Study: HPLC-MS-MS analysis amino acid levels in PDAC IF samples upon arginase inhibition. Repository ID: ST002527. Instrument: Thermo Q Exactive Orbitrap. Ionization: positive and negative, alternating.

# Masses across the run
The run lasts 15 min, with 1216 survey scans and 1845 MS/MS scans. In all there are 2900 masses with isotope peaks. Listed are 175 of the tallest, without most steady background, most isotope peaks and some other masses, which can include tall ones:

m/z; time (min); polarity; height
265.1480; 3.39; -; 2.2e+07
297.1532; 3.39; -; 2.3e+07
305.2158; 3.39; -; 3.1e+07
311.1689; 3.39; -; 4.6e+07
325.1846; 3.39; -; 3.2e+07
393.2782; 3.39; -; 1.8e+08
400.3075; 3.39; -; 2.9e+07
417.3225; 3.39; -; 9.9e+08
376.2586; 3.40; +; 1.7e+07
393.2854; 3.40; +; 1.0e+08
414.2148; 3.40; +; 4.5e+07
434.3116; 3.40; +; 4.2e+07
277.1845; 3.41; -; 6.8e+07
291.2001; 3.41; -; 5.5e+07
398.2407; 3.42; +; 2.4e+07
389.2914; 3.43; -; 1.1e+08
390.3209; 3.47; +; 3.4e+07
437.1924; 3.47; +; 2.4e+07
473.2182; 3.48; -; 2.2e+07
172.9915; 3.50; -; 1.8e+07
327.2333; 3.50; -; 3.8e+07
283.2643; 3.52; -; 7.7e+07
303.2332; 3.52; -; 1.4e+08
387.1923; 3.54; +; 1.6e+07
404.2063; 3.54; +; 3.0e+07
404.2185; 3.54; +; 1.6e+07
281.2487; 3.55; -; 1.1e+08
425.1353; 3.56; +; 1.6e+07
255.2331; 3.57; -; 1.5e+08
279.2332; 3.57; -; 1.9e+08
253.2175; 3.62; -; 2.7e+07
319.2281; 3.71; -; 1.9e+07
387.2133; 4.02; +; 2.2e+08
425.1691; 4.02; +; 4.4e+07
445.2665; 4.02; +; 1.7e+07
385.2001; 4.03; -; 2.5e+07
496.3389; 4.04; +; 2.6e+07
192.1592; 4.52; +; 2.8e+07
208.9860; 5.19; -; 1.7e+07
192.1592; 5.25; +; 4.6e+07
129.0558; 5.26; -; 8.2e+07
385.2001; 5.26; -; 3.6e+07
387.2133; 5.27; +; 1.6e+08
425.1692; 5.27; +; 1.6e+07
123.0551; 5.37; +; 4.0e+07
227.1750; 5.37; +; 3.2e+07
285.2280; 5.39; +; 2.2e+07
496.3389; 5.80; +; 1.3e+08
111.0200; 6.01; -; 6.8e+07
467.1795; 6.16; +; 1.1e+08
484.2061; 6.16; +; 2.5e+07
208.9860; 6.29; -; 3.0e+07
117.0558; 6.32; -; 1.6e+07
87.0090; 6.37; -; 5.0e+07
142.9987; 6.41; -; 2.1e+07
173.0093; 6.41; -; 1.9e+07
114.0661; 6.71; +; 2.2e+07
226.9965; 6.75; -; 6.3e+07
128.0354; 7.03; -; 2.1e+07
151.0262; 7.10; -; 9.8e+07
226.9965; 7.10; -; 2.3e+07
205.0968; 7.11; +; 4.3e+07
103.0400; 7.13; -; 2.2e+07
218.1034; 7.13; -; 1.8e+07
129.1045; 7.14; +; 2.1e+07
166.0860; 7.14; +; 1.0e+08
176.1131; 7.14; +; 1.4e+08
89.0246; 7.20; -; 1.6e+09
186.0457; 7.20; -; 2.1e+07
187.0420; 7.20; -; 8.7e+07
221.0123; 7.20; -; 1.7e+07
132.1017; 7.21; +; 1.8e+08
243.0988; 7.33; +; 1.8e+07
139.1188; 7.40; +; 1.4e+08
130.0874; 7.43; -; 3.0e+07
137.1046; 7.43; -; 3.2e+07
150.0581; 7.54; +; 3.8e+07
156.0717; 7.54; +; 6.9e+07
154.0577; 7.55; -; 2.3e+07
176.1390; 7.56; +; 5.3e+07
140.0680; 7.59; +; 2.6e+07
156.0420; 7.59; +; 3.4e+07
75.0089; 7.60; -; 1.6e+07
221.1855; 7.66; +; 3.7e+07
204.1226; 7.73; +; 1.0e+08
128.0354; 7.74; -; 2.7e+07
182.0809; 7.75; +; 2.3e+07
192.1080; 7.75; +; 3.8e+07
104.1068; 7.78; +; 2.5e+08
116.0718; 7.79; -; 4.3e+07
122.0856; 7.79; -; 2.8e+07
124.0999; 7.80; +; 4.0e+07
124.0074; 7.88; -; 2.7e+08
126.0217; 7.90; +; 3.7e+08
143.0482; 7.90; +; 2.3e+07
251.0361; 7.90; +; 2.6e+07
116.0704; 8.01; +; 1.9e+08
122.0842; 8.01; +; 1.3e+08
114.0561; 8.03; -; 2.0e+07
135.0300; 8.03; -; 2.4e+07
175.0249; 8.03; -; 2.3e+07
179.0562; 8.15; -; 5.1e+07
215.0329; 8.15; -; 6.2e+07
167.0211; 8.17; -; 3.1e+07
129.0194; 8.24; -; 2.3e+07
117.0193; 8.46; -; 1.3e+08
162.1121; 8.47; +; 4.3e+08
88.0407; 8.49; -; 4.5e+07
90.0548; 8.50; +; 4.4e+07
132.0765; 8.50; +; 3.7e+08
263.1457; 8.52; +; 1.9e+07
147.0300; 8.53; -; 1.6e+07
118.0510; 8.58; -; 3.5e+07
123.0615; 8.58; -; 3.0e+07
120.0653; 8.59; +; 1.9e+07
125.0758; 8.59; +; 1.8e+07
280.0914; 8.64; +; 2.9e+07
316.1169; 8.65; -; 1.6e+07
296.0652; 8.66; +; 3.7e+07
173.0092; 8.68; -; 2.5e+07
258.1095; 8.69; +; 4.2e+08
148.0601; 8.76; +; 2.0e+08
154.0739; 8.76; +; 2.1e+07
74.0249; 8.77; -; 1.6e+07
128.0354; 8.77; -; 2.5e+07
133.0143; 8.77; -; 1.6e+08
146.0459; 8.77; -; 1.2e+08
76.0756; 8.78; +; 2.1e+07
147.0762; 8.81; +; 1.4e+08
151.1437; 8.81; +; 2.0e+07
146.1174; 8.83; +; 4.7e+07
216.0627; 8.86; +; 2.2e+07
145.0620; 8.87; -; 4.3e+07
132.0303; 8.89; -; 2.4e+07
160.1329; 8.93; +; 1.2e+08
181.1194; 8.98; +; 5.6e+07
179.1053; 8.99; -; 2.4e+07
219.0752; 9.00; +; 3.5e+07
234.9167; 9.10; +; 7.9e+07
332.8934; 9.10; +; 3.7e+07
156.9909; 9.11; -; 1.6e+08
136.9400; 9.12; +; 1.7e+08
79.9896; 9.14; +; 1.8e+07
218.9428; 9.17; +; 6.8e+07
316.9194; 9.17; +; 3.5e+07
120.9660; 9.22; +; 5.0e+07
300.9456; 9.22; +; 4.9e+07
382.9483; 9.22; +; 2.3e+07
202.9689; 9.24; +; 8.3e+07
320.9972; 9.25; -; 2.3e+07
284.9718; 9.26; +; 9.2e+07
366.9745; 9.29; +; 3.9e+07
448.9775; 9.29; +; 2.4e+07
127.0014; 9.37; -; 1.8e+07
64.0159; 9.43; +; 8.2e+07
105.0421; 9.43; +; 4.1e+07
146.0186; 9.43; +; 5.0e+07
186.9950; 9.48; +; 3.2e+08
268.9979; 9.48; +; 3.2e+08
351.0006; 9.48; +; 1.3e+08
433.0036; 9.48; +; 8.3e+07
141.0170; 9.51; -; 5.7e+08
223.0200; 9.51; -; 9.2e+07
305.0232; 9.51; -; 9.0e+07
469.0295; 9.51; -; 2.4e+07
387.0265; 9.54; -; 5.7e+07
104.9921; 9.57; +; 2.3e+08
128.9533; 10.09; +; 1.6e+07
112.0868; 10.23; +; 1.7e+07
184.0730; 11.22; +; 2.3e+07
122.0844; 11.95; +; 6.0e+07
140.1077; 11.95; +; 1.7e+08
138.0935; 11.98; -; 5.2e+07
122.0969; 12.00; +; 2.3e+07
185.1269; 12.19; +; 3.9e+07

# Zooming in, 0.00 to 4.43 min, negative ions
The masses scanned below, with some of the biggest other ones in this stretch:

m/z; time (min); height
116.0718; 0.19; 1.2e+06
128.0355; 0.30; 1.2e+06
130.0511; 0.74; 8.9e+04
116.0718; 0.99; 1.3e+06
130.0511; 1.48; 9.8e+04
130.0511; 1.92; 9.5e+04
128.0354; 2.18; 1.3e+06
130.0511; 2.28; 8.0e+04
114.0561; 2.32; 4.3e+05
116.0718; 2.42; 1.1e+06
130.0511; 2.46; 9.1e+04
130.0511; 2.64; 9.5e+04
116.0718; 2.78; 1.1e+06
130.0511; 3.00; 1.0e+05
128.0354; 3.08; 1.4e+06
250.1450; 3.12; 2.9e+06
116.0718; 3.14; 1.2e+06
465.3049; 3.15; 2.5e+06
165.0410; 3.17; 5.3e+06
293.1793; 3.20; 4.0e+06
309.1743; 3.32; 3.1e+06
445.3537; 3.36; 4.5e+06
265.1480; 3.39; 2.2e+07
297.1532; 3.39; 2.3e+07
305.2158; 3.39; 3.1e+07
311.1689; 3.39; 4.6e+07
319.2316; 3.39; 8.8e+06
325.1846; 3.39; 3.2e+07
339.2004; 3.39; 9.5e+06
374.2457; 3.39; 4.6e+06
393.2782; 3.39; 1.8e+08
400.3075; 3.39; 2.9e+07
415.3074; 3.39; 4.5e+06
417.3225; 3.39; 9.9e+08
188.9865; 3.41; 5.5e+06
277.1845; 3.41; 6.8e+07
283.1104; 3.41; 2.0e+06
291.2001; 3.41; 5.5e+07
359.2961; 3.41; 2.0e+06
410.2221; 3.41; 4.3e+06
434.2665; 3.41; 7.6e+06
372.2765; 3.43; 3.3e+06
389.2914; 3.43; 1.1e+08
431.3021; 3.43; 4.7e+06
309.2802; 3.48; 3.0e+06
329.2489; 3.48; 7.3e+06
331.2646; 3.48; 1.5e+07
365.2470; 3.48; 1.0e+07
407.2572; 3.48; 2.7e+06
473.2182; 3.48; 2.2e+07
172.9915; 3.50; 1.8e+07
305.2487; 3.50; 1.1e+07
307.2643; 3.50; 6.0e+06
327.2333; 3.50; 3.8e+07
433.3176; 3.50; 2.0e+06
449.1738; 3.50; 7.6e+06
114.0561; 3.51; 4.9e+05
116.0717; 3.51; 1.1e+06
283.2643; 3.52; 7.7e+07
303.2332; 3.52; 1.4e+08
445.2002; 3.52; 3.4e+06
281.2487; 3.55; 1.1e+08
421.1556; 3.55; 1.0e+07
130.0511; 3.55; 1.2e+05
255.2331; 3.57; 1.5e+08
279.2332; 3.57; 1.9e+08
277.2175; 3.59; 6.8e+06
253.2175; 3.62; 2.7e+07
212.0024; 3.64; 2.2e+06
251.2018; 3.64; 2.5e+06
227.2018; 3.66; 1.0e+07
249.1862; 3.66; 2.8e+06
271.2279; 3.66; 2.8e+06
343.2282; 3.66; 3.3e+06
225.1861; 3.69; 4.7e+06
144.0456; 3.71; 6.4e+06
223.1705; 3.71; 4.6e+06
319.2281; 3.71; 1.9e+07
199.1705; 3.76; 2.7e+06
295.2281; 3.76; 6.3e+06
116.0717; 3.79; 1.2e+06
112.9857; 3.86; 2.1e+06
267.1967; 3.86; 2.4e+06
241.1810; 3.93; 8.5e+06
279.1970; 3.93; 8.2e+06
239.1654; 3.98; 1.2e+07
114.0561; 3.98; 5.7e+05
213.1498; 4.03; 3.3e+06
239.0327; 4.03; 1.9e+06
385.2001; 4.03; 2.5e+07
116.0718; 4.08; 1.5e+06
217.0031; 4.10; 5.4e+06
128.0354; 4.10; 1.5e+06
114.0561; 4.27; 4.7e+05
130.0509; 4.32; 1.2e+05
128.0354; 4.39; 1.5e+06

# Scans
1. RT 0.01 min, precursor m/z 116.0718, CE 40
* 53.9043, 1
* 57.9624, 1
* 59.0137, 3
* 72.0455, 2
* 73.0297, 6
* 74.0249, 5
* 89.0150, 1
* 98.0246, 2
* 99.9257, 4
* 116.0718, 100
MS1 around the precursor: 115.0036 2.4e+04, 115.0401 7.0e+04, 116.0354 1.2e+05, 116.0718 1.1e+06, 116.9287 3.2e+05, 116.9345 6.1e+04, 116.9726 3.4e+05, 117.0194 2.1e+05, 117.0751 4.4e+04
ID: The ion is C5H10NO2-.
Peak assignments:
  m/z 59.0137 C2H3O2- loss of C3H7N
  m/z 72.0455 C3H6NO- loss of C2H4O
  m/z 73.0297 C3H5O2- loss of C2H5N
  m/z 74.0249 C2H4NO2- loss of C3H6
  m/z 116.0718 precursor

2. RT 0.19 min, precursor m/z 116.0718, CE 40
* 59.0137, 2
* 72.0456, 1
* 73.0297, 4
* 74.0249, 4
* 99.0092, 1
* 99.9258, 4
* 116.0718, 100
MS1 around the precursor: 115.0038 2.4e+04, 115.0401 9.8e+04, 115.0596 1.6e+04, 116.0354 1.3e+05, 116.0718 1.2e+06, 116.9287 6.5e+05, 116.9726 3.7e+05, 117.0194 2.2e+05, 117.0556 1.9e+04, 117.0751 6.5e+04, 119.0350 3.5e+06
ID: The ion is C5H10NO2-. Class: Carboxylic acids and derivatives.
Peak assignments:
  m/z 59.0137 C2H3O2- loss of C3H7N
  m/z 72.0456 C3H6NO- loss of C2H4O
  m/z 73.0297 C3H5O2- loss of C2H5N
  m/z 74.0249 C2H4NO2- loss of C3H6
  m/z 116.0718 precursor

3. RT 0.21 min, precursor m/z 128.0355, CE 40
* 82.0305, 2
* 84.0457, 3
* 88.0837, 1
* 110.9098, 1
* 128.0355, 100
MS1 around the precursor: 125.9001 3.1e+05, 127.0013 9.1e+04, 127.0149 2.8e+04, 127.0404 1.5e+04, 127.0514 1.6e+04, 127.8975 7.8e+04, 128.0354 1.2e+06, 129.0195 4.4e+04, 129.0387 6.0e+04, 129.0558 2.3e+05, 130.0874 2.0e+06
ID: The ion is C5H6NO3-.
Peak assignments:
  m/z 82.0305 C4H4NO- loss of CH2O2
  m/z 84.0457 C4H6NO- loss of CO2
  m/z 128.0355 precursor

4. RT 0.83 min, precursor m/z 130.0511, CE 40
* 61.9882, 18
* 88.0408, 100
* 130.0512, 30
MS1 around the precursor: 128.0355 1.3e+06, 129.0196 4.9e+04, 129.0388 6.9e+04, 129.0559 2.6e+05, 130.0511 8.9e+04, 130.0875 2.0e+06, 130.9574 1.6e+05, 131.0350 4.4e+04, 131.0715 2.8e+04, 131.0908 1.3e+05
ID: The ion is C5H8NO3-.
Peak assignments:
  m/z 88.0408 C3H6NO2- loss of C2H2O
  m/z 130.0512 precursor

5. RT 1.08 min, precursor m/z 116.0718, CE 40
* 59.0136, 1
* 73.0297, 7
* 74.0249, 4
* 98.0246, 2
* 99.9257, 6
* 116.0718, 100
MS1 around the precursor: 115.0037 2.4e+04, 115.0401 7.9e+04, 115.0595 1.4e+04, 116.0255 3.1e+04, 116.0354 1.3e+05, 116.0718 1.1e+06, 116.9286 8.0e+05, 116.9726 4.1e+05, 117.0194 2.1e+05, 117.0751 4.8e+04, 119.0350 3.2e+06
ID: The ion is C5H10NO2-. Class: Carboxylic acids and derivatives.
Peak assignments:
  m/z 59.0136 C2H3O2- loss of C3H7N
  m/z 73.0297 C3H5O2- loss of C2H5N
  m/z 74.0249 C2H4NO2- loss of C3H6
  m/z 116.0718 precursor

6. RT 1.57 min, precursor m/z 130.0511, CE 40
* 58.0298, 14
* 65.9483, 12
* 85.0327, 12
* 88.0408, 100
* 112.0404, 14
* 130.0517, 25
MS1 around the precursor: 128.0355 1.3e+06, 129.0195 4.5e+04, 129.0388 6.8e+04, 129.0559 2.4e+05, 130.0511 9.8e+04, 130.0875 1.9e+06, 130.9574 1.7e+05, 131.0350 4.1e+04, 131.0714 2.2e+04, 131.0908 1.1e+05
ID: The ion is C5H8NO3-.
Peak assignments:
  m/z 58.0298 C2H4NO- loss of C3H4O2
  m/z 88.0408 C3H6NO2- loss of C2H2O
  m/z 112.0404 C5H6NO2- loss of H2O
  m/z 130.0517 precursor

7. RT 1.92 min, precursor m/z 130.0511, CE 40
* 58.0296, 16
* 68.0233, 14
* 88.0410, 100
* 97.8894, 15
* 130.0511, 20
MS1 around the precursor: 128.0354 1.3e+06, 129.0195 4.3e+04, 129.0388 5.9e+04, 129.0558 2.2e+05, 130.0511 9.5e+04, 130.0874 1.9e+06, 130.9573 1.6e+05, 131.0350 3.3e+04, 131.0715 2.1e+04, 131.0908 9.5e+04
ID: The ion is C5H8NO3-.
Peak assignments:
  m/z 58.0296 C2H4NO- loss of C3H4O2
  m/z 88.0410 C3H6NO2- loss of C2H2O
  m/z 130.0511 precursor

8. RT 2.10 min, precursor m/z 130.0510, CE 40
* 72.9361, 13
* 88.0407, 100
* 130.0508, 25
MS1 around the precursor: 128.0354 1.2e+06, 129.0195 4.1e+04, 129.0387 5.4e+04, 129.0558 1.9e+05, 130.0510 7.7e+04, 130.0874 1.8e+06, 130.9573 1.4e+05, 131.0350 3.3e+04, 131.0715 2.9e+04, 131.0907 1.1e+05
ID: The ion is C5H8NO3-. This scan alone may not settle the call. The spectrum may be mixed.
Peak assignments:
  m/z 88.0407 C3H6NO2- loss of C2H2O
  m/z 130.0508 precursor

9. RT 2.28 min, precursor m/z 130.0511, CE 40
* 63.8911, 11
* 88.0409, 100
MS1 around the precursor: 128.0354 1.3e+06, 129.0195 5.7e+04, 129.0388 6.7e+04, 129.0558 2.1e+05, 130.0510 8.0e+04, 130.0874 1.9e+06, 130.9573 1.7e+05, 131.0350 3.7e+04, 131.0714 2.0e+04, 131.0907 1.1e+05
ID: The ion is C5H8NO3-. Class: Carboxylic acids and derivatives. This scan alone may not settle the call. The spectrum may be mixed.
Peak assignments:
  m/z 88.0409 C3H6NO2- loss of C2H2O

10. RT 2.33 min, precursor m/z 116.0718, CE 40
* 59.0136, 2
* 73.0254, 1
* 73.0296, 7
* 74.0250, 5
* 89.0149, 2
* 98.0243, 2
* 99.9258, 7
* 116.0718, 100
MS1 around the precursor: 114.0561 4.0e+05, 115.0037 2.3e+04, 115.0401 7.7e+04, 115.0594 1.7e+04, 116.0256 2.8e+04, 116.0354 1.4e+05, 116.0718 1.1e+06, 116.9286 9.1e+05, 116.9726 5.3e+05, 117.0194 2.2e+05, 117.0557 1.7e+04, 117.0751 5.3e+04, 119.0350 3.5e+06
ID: The ion is C5H10NO2-. Class: Carboxylic acids and derivatives.
Peak assignments:
  m/z 59.0136 C2H3O2- loss of C3H7N
  m/z 73.0296 C3H5O2- loss of C2H5N
  m/z 74.0250 C2H4NO2- loss of C3H6
  m/z 116.0718 precursor

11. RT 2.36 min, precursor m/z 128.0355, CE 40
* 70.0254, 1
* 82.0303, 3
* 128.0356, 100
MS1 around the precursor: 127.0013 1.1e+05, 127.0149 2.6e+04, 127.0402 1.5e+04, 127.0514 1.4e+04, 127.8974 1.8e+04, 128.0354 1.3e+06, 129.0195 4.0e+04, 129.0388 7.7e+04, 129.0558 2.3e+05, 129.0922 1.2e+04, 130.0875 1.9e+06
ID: The ion is C5H6NO3-.
Peak assignments:
  m/z 82.0303 C4H4NO- loss of CH2O2
  m/z 128.0356 precursor

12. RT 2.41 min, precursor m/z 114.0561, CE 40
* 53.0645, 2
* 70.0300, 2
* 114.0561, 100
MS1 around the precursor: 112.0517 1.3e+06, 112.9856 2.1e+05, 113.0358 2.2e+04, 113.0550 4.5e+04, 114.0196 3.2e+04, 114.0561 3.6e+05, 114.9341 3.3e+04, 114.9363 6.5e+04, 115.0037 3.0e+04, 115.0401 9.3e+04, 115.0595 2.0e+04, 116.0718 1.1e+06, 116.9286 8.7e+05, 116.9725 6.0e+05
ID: The ion is C5H8NO2-. This scan alone may not settle the call.
Peak assignments:
  m/z 70.0300 C3H4NO- loss of C2H4O
  m/z 114.0561 precursor

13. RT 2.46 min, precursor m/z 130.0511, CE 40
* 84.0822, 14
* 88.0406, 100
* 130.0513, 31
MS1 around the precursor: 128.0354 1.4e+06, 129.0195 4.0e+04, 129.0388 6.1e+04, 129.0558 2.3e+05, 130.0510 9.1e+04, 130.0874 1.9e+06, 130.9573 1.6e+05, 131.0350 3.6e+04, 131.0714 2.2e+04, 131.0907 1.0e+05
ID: The ion is C5H8NO3-.
Peak assignments:
  m/z 88.0406 C3H6NO2- loss of C2H2O
  m/z 130.0513 precursor

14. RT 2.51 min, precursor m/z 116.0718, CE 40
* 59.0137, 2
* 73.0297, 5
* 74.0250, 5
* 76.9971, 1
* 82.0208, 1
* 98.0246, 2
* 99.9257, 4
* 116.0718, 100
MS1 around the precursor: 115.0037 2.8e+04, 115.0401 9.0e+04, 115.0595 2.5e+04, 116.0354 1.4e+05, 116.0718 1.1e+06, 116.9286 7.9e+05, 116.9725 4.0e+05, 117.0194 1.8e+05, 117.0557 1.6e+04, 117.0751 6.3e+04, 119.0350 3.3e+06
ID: The ion is C5H10NO2-.
Peak assignments:
  m/z 59.0137 C2H3O2- loss of C3H7N
  m/z 73.0297 C3H5O2- loss of C2H5N
  m/z 74.0250 C2H4NO2- loss of C3H6
  m/z 116.0718 precursor

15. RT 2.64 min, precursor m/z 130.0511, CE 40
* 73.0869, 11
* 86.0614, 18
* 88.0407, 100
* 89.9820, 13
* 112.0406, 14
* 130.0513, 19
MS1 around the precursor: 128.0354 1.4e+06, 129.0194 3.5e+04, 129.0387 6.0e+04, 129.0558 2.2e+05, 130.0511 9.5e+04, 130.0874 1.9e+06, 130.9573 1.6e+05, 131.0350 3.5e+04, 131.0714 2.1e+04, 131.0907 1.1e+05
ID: The ion is C5H8NO3-.
Peak assignments:
  m/z 86.0614 C4H8NO- loss of CO2
  m/z 88.0407 C3H6NO2- loss of C2H2O
  m/z 112.0406 C5H6NO2- loss of H2O
  m/z 130.0513 precursor

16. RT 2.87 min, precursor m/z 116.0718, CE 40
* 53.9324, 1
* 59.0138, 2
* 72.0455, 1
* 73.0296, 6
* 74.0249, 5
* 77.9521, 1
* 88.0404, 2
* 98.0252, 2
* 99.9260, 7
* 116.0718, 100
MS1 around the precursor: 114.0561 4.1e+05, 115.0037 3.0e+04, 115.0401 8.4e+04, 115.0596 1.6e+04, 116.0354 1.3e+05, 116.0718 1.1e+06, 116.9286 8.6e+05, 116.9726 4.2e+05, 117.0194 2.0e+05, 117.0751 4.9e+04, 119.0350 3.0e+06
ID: The ion is C5H10NO2-.
Peak assignments:
  m/z 59.0138 C2H3O2- loss of C3H7N
  m/z 72.0455 C3H6NO- loss of C2H4O
  m/z 73.0296 C3H5O2- loss of C2H5N
  m/z 74.0249 C2H4NO2- loss of C3H6
  m/z 88.0404 C3H6NO2- loss of C2H4
  m/z 116.0718 precursor

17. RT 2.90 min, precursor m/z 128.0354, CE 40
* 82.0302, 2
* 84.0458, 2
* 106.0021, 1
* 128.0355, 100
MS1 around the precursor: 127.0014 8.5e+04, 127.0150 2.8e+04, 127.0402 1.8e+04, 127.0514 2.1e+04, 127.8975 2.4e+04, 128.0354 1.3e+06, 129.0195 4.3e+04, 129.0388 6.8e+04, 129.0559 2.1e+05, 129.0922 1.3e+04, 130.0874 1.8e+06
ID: The ion is C5H6NO3-.
Peak assignments:
  m/z 82.0302 C4H4NO- loss of CH2O2
  m/z 84.0458 C4H6NO- loss of CO2
  m/z 128.0355 precursor

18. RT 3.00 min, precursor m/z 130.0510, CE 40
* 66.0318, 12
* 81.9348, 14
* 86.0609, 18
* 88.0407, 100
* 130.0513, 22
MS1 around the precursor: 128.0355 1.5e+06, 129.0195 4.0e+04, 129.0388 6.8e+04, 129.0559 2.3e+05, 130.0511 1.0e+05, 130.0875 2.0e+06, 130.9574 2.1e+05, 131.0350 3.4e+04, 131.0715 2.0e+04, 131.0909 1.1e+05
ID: The ion is C5H8NO3-.
Peak assignments:
  m/z 86.0609 C4H8NO- loss of CO2
  m/z 88.0407 C3H6NO2- loss of C2H2O
  m/z 130.0513 precursor

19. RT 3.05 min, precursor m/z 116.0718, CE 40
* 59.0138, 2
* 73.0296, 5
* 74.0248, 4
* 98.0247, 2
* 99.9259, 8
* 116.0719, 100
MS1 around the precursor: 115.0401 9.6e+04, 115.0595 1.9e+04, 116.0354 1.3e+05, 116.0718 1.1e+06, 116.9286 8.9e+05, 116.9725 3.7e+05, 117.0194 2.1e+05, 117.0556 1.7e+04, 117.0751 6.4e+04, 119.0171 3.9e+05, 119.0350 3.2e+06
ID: The ion is C5H10NO2-.
Peak assignments:
  m/z 59.0138 C2H3O2- loss of C3H7N
  m/z 73.0296 C3H5O2- loss of C2H5N
  m/z 74.0248 C2H4NO2- loss of C3H6
  m/z 116.0719 precursor

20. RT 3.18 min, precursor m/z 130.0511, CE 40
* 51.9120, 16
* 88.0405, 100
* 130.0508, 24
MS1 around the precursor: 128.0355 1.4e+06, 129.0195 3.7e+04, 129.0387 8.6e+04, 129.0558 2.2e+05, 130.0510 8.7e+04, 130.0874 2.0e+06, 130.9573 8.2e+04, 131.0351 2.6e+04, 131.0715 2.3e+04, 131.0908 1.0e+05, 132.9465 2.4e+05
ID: The ion is C5H8NO3-. This scan alone may not settle the call. The spectrum may be mixed.
Peak assignments:
  m/z 88.0405 C3H6NO2- loss of C2H2O
  m/z 130.0508 precursor

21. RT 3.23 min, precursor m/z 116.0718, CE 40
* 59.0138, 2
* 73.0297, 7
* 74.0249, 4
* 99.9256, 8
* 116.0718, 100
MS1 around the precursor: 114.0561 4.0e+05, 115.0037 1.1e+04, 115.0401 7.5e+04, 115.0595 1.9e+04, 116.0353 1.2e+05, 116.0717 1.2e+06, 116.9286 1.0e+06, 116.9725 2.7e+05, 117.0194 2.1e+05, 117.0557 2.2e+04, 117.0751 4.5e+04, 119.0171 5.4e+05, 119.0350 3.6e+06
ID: The ion is C5H10NO2-. Class: Carboxylic acids and derivatives.
Peak assignments:
  m/z 59.0138 C2H3O2- loss of C3H7N
  m/z 73.0297 C3H5O2- loss of C2H5N
  m/z 74.0249 C2H4NO2- loss of C3H6
  m/z 116.0718 precursor

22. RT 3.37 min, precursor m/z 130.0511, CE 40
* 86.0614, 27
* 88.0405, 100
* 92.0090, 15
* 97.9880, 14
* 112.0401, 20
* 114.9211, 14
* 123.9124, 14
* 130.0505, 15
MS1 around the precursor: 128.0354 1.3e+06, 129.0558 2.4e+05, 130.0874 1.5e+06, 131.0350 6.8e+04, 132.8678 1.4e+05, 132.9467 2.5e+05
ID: The ion is C5H8NO3-. Class: Carboxylic acids and derivatives.
Peak assignments:
  m/z 86.0614 C4H8NO- loss of CO2
  m/z 88.0405 C3H6NO2- loss of C2H2O
  m/z 112.0401 C5H6NO2- loss of H2O
  m/z 130.0505 precursor

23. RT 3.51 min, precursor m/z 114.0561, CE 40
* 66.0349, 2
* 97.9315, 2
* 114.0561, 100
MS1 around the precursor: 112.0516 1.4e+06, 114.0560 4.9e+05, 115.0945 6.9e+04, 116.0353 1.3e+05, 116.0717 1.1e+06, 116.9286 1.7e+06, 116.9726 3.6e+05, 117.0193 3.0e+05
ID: Ion C5H8NO2-, likely [M-H]- of C5H9NO2; structure open. This scan alone may not settle the call.
Peak assignments:
  m/z 66.0349 C4H4N- loss of CH4O2
  m/z 114.0561 precursor
Candidates for C5H9NO2 [M-H]-, with the chance of each:
  N-Allylglycine, C=CCNCC(=O)O: 6%
  2-methylprop-2-enylcarbamic acid, C=C(C)CNC(=O)O: 5%
  something else: 89%

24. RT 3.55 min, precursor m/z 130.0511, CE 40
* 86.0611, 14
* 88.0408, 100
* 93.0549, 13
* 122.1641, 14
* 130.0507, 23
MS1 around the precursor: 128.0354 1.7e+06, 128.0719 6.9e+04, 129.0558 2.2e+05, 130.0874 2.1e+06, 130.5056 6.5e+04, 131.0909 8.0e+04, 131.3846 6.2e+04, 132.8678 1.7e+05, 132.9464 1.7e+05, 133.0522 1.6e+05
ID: The ion is C5H8NO3-.
Peak assignments:
  m/z 86.0611 C4H8NO- loss of CO2
  m/z 88.0408 C3H6NO2- loss of C2H2O
  m/z 130.0507 precursor

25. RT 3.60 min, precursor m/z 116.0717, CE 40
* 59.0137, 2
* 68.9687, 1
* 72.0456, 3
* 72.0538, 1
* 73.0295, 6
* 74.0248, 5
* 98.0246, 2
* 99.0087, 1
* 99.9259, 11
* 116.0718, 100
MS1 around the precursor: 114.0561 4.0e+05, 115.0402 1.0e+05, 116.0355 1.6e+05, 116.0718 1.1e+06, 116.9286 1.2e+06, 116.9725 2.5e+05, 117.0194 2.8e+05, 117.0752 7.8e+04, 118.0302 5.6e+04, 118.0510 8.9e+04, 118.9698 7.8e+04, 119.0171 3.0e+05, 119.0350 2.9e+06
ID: The ion is C5H10NO2-.
Peak assignments:
  m/z 59.0137 C2H3O2- loss of C3H7N
  m/z 72.0456 C3H6NO- loss of C2H4O
  m/z 73.0295 C3H5O2- loss of C2H5N
  m/z 74.0248 C2H4NO2- loss of C3H6
  m/z 116.0718 precursor

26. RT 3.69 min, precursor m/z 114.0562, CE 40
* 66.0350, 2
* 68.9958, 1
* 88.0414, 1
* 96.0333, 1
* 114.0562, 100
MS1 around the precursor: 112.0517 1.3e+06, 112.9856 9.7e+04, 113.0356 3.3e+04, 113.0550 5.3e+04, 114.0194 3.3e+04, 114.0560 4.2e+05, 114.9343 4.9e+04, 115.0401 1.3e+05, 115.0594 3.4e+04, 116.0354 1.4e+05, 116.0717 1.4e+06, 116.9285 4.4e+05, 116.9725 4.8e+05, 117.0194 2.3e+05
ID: The ion is C5H8NO2-. This scan alone may not settle the call.

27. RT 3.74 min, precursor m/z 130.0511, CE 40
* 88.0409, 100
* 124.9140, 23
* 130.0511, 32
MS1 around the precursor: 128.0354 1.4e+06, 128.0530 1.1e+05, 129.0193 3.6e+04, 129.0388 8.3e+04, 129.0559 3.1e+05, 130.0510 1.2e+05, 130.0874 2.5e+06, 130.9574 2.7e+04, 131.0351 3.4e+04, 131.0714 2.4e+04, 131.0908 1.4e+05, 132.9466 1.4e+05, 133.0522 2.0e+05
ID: The ion is C5H8NO3-. This scan alone may not settle the call. The spectrum may be mixed.
Peak assignments:
  m/z 88.0409 C3H6NO2- loss of C2H2O
  m/z 130.0511 precursor

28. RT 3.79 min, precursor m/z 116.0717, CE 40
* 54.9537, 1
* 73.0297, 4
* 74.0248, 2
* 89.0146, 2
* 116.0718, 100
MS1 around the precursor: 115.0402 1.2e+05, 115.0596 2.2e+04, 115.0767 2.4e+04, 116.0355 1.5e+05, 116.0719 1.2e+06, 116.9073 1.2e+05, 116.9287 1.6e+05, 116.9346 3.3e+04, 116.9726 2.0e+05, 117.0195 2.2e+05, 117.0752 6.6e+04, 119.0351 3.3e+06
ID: The ion is C5H10NO2-.
Peak assignments:
  m/z 73.0297 C3H5O2- loss of C2H5N
  m/z 74.0248 C2H4NO2- loss of C3H6
  m/z 116.0718 precursor

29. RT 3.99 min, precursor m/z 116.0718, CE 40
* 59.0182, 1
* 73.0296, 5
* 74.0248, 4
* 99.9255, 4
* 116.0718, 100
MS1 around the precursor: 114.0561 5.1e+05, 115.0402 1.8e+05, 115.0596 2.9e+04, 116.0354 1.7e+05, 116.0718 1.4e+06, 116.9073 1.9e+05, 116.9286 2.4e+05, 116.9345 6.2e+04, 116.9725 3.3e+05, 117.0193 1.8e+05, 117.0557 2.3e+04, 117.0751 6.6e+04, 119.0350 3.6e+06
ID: The ion is C5H10NO2-.
Peak assignments:
  m/z 73.0296 C3H5O2- loss of C2H5N
  m/z 74.0248 C2H4NO2- loss of C3H6
  m/z 116.0718 precursor

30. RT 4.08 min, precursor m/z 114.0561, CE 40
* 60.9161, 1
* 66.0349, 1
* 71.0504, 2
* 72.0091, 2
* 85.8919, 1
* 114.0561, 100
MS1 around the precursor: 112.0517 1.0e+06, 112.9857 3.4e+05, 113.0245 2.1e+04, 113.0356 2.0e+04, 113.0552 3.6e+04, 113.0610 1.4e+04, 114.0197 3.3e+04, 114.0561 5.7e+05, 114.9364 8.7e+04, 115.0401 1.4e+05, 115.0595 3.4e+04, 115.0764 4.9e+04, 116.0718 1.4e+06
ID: The ion is C5H8NO2-.
Peak assignments:
  m/z 66.0349 C4H4N- loss of CH4O2
  m/z 71.0504 C4H7O- loss of HNCO
  m/z 72.0091 C2H2NO2- loss of C3H6
  m/z 114.0561 precursor

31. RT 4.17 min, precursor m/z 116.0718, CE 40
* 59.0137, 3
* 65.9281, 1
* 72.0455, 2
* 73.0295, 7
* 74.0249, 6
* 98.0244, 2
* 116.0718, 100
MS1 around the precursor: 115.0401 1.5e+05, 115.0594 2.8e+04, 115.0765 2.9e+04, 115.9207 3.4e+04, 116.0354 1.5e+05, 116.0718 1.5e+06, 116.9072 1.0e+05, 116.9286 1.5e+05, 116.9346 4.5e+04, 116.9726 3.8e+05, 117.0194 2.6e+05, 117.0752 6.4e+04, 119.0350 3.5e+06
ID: The ion is C5H10NO2-. Class: Carboxylic acids and derivatives.
Peak assignments:
  m/z 59.0137 C2H3O2- loss of C3H7N
  m/z 72.0455 C3H6NO- loss of C2H4O
  m/z 73.0295 C3H5O2- loss of C2H5N
  m/z 74.0249 C2H4NO2- loss of C3H6
  m/z 116.0718 precursor

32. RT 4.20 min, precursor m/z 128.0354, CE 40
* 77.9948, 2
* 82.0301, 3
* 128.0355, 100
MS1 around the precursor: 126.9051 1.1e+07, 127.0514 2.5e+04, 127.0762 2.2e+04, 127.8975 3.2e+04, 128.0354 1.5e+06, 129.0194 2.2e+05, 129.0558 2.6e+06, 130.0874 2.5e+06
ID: The ion is C5H6NO3-. This scan alone may not settle the call.
Peak assignments:
  m/z 82.0301 C4H4NO- loss of CH2O2
  m/z 128.0355 precursor

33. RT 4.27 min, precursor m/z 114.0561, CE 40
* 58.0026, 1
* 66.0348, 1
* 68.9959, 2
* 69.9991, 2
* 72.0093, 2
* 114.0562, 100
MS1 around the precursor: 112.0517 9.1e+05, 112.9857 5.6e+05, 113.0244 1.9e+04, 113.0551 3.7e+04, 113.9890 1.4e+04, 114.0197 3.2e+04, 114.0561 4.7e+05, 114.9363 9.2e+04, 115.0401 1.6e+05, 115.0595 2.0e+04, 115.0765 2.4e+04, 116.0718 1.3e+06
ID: The ion is C5H8NO2-. This scan alone may not settle the call.

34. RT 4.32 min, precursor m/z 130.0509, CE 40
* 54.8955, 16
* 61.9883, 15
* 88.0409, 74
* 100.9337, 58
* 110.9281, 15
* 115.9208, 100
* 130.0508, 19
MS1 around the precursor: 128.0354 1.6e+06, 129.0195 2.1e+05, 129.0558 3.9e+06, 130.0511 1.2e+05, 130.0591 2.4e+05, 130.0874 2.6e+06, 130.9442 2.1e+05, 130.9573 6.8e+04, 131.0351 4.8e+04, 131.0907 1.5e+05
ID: Best ion formula, uncertain: C5H8NO3-. The spectrum may be mixed.

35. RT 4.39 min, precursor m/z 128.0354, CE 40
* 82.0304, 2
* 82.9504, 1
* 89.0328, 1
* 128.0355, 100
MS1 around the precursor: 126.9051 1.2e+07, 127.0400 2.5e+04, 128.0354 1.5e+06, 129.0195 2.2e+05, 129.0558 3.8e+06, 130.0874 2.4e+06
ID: Best ion formula, uncertain: C5H6NO3-.

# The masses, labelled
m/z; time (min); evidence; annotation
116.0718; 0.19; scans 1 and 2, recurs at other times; C5H10NO2- (perhaps background, or a peak's tail)
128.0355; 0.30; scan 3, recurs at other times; C5H6NO3- (perhaps background, or a peak's tail)
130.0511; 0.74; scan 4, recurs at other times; C5H8NO3- (perhaps background, or a peak's tail)
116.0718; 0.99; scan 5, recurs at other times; C5H10NO2- (perhaps background, or a peak's tail)
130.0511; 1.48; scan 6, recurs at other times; C5H8NO3- (perhaps background, or a peak's tail)
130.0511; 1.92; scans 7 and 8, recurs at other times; C5H8NO3- (perhaps background, or a peak's tail)
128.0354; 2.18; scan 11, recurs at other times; C5H6NO3- (perhaps background, or a peak's tail)
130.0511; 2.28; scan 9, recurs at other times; probably C5H8NO3- (the spectrum may be mixed) (perhaps background, or a peak's tail)
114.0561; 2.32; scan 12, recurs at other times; probably C5H8NO2- (perhaps background, or a peak's tail)
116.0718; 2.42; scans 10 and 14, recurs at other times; C5H10NO2- (perhaps background, or a peak's tail)
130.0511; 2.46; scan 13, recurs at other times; C5H8NO3- (perhaps background, or a peak's tail)
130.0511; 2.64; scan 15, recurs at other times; C5H8NO3- (perhaps background, or a peak's tail)
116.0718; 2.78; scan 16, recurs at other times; C5H10NO2- (perhaps background, or a peak's tail)
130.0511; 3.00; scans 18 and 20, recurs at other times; C5H8NO3- (perhaps background, or a peak's tail)
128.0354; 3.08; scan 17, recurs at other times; C5H6NO3- (perhaps background, or a peak's tail)
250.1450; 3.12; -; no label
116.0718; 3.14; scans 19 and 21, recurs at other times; C5H10NO2- (perhaps background, or a peak's tail)
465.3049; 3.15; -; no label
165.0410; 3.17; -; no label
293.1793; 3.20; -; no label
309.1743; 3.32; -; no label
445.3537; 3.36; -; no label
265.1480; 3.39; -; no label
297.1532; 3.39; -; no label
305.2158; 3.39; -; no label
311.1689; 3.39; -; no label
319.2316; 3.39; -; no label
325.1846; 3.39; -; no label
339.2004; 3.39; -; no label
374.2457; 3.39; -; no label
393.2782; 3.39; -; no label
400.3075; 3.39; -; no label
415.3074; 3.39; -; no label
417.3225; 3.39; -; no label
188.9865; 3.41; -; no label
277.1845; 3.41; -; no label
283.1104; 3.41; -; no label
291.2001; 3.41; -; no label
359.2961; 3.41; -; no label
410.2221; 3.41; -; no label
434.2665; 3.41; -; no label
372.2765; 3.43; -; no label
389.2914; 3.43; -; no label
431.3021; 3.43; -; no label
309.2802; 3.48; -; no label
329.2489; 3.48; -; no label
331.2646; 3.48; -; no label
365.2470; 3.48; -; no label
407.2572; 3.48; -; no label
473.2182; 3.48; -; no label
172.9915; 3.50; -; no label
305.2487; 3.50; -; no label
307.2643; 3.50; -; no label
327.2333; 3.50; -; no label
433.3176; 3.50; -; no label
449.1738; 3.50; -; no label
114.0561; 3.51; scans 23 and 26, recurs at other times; probably C5H9NO2 [M-H]- (perhaps background, or a peak's tail)
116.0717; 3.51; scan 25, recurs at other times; C5H10NO2- (perhaps background, or a peak's tail)
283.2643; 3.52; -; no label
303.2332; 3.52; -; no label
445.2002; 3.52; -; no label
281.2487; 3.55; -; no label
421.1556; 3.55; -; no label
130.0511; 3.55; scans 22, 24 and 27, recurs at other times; C5H8NO3- (perhaps background, or a peak's tail)
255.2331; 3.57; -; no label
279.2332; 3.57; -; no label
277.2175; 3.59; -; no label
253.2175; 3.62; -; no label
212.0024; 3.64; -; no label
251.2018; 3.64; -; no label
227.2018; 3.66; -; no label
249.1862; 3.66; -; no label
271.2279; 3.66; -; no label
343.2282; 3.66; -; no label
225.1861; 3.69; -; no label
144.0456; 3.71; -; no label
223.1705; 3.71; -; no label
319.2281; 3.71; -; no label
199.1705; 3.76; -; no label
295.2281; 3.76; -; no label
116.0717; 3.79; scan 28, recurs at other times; C5H10NO2- (perhaps background, or a peak's tail)
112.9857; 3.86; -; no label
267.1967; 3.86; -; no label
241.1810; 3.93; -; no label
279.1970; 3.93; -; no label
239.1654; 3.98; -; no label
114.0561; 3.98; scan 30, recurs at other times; C5H8NO2- (perhaps background, or a peak's tail)
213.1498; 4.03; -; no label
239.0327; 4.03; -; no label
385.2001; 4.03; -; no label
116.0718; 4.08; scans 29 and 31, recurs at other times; C5H10NO2- (perhaps background, or a peak's tail)
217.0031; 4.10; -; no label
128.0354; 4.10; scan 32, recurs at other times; probably C5H6NO3- (perhaps background, or a peak's tail)
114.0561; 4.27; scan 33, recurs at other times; probably C5H8NO2- (perhaps background, or a peak's tail)
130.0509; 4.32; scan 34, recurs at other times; tentatively C5H8NO3- (the spectrum may be mixed) (perhaps background, or a peak's tail)
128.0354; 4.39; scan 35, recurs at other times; tentatively C5H6NO3- (perhaps background, or a peak's tail)